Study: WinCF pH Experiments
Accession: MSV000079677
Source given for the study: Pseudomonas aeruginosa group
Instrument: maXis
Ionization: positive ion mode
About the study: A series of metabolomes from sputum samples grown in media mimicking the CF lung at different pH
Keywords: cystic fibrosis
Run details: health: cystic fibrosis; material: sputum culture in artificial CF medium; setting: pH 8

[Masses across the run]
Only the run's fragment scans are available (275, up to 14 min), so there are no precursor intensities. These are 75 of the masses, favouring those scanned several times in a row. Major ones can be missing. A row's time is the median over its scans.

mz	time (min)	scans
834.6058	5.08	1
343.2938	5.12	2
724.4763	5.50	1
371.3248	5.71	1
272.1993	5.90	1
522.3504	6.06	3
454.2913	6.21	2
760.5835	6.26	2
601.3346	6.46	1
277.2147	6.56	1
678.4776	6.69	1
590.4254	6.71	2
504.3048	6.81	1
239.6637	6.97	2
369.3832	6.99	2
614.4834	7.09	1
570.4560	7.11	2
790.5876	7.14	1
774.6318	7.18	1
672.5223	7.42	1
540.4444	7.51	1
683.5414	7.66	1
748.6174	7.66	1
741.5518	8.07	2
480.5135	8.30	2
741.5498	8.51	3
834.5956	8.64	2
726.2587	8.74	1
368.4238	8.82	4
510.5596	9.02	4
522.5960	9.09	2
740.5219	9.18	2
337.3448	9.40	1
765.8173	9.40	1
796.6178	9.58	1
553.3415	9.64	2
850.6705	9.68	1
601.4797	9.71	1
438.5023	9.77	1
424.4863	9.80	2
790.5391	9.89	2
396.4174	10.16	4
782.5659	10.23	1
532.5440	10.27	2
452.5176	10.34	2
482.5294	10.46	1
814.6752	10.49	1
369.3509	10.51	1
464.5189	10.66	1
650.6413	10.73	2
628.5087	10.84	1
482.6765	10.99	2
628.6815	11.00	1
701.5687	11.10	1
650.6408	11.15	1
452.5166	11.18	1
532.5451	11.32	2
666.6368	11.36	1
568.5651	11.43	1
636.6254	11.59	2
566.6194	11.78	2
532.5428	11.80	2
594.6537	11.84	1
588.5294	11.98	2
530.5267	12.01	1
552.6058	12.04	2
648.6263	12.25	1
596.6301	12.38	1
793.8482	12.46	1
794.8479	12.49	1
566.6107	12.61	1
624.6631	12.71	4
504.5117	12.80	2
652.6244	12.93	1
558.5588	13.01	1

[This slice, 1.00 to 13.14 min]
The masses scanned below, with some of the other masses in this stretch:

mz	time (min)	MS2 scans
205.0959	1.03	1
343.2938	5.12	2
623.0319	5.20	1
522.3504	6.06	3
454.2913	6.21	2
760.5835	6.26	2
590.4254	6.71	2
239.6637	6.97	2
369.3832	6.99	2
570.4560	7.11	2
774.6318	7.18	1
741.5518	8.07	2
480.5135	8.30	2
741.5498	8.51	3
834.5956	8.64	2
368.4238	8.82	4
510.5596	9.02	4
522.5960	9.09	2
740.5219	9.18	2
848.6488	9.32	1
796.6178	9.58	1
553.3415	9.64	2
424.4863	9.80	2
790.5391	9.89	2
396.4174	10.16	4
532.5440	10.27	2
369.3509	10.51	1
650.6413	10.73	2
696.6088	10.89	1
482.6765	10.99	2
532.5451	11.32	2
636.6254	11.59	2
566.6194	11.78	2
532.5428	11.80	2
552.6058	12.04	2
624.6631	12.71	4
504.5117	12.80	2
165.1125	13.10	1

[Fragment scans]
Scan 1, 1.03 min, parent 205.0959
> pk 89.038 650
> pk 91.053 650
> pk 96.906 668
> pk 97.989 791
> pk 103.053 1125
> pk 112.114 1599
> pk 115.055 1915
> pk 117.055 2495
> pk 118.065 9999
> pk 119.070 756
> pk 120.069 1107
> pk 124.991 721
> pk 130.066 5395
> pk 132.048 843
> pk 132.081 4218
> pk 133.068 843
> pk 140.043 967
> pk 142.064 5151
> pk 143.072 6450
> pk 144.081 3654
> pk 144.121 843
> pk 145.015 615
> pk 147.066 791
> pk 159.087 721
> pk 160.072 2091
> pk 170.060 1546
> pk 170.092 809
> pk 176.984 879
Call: Likely formula C11H12N2O2 ([M+H]+, ion C11H13N2O2+).
Annotated peaks: 170.060 C11H8NO+ (H2O + NH3 lost) | 144.081 C10H10N+ (CH3NO2 lost) | 143.072 C10H9N+• | 142.064 C10H8N+ (CH5NO2 lost) | 132.081 C9H10N+ (C2H3NO2 lost) | 130.066 C9H8N+ (C2H5NO2 lost) | 118.065 C8H8N+ (C3H5NO2 lost) | 115.055 C9H7+ (C2H6N2O2 lost) | 89.038 C7H5+

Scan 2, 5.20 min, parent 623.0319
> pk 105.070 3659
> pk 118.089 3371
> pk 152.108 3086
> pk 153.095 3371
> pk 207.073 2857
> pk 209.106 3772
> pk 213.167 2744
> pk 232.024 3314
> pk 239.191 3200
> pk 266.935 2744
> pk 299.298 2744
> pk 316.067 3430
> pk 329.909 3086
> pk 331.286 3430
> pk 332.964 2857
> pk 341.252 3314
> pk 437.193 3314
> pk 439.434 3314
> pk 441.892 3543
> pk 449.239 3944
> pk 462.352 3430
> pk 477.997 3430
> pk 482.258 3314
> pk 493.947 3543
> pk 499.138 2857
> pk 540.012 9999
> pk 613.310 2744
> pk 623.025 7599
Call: Fragments with one fitting formula: 105.070 C8H9+.

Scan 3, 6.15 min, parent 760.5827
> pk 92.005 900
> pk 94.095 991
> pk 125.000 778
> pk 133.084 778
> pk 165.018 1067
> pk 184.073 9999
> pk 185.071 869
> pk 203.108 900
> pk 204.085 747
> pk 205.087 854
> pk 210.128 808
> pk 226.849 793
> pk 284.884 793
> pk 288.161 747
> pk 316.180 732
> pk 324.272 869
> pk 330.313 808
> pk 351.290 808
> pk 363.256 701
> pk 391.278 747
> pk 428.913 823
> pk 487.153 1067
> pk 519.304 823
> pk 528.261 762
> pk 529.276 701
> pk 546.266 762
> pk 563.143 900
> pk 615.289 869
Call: [M+H]+ of PC 34:1, C42H82NO8P.
Annotated peaks: 351.290 C22H39O3+ | 330.313 C23H40N+ | 210.128 C15H16N+ | 205.087 C12H13O3+ | 204.085 C8H14NO5+ | 203.108 C13H15O2+ | 184.073 C5H15NO4P+ | 165.018 C8H5O4+ | 125.000 C2H6O4P+

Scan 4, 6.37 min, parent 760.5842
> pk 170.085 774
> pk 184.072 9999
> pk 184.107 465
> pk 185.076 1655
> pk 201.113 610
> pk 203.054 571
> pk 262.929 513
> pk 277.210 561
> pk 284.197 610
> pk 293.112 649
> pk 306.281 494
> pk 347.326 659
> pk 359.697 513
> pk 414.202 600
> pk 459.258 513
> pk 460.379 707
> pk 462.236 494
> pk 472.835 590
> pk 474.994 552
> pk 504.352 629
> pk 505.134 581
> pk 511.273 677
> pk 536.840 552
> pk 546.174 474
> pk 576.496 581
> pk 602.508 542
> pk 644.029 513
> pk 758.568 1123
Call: phosphatidylcholine; PC 34:1; C42H82NO8P; [M+H]+.
Annotated peaks: 576.496 C36H66NO4+ | 414.202 C20H33NO6P+ | 284.197 C12H31NO4P+ | 201.113 C10H17O4+ | 184.072 C5H15NO4P+

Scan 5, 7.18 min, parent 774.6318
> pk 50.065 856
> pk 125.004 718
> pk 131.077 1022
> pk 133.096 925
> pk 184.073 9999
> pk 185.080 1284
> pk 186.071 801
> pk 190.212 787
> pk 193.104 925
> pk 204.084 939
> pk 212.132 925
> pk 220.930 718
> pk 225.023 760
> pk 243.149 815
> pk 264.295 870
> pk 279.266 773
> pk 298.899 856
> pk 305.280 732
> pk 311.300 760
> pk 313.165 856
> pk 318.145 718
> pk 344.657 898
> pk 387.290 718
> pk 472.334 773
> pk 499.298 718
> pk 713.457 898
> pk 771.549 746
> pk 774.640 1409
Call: Likely formula C44H88NO7P ([M+H]+, ion C44H89NO7P+). Likely class: Glycerophospholipids. A better scan would help confirm this.
Annotated peaks: 774.640 C44H89NO7P+ (precursor) | 387.290 C25H39O3+ | 318.145 C14H25NO5P+ | 185.080 C9H13O4+ | 184.073 C5H15NO4P+

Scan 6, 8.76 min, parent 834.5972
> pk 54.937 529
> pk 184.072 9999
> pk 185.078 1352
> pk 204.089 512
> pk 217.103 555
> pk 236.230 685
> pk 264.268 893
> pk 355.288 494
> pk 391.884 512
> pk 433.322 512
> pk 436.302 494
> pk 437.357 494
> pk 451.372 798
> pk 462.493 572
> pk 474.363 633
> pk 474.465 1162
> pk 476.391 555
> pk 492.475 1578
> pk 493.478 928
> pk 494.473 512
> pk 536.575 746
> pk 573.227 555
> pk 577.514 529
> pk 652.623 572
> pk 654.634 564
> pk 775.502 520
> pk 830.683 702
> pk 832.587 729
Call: Lipid: PC 40:6 (C48H84NO8P, [M+H]+).
Annotated peaks: 536.575 C36H74NO+ | 494.473 C35H60N+ | 493.478 C36H61+ | 492.475 C32H62NO2+ | 474.465 C32H60NO+ | 264.268 C18H34N+ | 184.072 C5H15NO4P+

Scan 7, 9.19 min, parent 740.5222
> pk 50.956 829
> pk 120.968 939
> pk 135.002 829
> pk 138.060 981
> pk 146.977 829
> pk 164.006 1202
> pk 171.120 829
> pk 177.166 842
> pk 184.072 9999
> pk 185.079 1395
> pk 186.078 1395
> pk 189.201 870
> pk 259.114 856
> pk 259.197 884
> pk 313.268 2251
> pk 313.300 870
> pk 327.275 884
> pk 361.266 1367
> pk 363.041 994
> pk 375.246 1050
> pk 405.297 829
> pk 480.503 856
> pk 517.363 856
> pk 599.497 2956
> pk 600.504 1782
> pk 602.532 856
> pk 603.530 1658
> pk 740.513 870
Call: Ion formula C41H75NO8P+; adduct and structure open. Likely class: Glycerophospholipids.
Annotated peaks: 740.513 C41H75NO8P+ (precursor) | 517.363 C28H54O6P+ | 405.297 C25H41O4+ | 184.072 C5H15NO4P+ | 120.968 C2H2O4P+

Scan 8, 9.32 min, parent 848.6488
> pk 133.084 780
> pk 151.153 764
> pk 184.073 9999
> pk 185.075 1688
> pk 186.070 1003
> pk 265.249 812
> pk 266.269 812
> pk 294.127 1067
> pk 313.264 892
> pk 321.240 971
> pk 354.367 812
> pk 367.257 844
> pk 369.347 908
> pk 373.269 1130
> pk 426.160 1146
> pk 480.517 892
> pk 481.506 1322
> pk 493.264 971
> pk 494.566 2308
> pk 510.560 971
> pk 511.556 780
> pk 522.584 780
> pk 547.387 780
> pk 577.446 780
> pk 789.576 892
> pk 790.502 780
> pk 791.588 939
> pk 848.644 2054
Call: Tentative composition C48H92NNaO7P+. Another ion of the same compound would help confirm this.
Annotated peaks: 848.644 C48H92NNaO7P+ (precursor) | 791.588 C45H85NaO7P+ (C3H7N lost) | 789.576 C45H83NaO7P+ (C3H9N lost) | 547.387 C31H57NaO4P+ | 510.560 C34H72NO+ | 494.566 C34H72N+ | 373.269 C22H38NaO3+ | 265.249 C16H34NaO+

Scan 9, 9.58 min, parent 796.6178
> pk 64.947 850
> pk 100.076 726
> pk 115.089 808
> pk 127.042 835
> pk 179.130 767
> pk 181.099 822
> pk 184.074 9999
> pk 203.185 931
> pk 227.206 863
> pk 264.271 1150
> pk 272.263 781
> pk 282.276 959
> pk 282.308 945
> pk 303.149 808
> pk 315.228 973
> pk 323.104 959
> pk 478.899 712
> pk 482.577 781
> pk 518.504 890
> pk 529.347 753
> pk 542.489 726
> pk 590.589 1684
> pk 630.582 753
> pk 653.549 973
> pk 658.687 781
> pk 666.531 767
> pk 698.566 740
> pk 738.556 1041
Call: ether phosphatidylcholine; PC O-38:4; C46H86NO7P; [M+H]+. Only the total of carbons and double bonds is known.
Annotated peaks: 738.556 C43H79O7P+• | 630.582 C41H76NO3+ | 590.589 C39H76NO2+ | 323.104 C16H20O5P+ | 184.074 C5H15NO4P+ | 181.099 C7H18O3P+ | 100.076 C5H10NO+

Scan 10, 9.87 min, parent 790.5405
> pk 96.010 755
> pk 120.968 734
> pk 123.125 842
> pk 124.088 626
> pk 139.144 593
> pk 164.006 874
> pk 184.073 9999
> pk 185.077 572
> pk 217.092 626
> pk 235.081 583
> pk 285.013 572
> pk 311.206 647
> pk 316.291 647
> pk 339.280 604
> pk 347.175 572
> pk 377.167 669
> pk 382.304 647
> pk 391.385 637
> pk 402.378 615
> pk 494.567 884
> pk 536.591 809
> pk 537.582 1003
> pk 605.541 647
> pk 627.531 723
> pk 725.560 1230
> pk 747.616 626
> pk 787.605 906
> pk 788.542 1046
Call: Tentative composition C45H77NO8P+. Likely class: Glycerophospholipids.
Annotated peaks: 627.531 C41H71O4+ | 347.175 C20H28O3P+ | 184.073 C5H15NO4P+ | 120.968 C2H2O4P+

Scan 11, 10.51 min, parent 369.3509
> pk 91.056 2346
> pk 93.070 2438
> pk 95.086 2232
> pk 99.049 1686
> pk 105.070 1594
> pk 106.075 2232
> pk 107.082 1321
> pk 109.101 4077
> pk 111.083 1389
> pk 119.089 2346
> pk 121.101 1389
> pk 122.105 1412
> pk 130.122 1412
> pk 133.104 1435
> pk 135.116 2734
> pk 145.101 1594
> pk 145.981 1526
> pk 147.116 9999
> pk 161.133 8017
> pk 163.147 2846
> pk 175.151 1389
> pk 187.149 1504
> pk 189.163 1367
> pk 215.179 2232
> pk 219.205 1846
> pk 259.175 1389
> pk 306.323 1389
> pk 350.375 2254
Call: Ion formula C27H45+; adduct and structure open.
Annotated peaks: 215.179 C16H23+ | 189.163 C14H21+ | 187.149 C14H19+ | 163.147 C12H19+ | 161.133 C12H17+ | 147.116 C11H15+ | 145.101 C11H13+ | 135.116 C10H15+ | 121.101 C9H13+ | 109.101 C8H13+ | 105.070 C8H9+ | 95.086 C7H11+ | 93.070 C7H9+

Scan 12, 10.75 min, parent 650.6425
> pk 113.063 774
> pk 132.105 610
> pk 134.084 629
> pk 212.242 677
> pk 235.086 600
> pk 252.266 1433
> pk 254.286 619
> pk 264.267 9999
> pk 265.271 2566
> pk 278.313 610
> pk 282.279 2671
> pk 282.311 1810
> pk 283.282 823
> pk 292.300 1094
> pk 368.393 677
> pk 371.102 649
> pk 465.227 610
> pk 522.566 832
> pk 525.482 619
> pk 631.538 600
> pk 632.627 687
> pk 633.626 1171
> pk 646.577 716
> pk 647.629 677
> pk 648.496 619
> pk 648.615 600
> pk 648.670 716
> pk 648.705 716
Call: Lipid: Cer 18:1;O2/24:0 (C42H83NO3, [M+H]+).
Annotated peaks: 292.300 C20H38N+ | 282.279 C18H36NO+ | 264.267 C18H34N+

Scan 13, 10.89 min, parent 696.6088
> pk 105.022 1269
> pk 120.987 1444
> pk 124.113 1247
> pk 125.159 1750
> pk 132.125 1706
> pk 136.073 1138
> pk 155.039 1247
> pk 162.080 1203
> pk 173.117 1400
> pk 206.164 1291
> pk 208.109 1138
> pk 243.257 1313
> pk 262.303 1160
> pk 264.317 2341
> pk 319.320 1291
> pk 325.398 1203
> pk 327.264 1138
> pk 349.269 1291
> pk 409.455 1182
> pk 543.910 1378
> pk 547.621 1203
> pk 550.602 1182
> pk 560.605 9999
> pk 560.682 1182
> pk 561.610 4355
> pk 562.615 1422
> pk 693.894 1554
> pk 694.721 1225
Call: Fragments with one fitting formula: 124.113 C8H14N+.

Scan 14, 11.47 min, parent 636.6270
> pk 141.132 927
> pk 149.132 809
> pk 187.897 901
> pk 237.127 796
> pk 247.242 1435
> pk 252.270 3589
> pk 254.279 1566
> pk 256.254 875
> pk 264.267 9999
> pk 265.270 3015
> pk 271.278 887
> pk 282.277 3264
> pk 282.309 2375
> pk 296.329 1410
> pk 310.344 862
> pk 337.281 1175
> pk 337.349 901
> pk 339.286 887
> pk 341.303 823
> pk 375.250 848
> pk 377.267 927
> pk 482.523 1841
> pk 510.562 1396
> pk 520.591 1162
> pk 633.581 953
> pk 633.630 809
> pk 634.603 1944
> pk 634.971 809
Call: Lipid: Cer 18:1;O2/23:0 (C41H81NO3, [M+H]+).
Annotated peaks: 510.562 C34H72NO+ | 341.303 C21H41O3+ | 282.277 C18H36NO+ | 264.267 C18H34N+ | 247.242 C18H31+ | 149.132 C11H17+

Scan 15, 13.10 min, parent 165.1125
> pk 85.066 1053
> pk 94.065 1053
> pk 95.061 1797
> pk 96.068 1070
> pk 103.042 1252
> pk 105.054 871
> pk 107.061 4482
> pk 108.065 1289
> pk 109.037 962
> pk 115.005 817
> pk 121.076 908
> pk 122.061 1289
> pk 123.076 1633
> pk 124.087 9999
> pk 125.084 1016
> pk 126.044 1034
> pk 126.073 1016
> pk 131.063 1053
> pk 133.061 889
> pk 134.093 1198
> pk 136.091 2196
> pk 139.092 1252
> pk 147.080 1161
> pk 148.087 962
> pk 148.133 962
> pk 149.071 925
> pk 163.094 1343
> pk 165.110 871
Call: Tentative composition C8H13N4+. A better scan would help confirm this.
Annotated peaks: 148.087 C8H10N3+ (NH3 lost) | 124.087 C6H10N3+ (C2H3N lost) | 121.076 C7H9N2+ (CH4N2 lost) | 107.061 C6H7N2+ (C2H6N2 lost) | 103.042 C7H5N+• | 95.061 C5H7N2+ (C3H6N2 lost) | 94.065 C6H8N+ (C2H5N3 lost)

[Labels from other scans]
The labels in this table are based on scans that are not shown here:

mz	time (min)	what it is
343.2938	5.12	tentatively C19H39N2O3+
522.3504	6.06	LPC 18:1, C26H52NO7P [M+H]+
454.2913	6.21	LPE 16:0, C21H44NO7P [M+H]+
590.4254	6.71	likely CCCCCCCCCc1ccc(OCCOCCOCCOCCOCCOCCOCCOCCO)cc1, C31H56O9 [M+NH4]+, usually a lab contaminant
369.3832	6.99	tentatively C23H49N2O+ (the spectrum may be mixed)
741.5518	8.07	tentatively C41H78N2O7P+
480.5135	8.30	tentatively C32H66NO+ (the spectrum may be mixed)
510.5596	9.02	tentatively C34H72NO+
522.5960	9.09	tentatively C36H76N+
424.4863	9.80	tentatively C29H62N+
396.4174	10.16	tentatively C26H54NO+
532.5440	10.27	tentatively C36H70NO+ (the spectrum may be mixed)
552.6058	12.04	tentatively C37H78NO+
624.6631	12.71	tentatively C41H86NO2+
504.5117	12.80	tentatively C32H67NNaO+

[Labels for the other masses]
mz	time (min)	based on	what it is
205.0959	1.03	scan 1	probably C11H12N2O2 [M+H]+
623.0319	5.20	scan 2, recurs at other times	unknown (perhaps background, or a peak's tail)
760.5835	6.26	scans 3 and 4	PC 34:1, C42H82NO8P [M+H]+
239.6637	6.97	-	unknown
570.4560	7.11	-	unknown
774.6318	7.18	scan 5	probably C44H88NO7P [M+H]+
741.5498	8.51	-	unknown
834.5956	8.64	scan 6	PC 40:6, C48H84NO8P [M+H]+
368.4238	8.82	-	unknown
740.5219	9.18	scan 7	C41H75NO8P+
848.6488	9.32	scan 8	tentatively C48H92NNaO7P+
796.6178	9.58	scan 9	PC O-38:4, C46H86NO7P [M+H]+
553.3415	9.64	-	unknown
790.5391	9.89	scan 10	tentatively C45H77NO8P+
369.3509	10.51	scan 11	C27H45+
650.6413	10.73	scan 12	Cer 18:1;O2/24:0, C42H83NO3 [M+H]+
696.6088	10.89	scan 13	unknown
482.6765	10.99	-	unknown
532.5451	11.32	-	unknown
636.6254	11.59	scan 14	Cer 18:1;O2/23:0, C41H81NO3 [M+H]+
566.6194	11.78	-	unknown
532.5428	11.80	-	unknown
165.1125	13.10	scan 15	tentatively C8H13N4+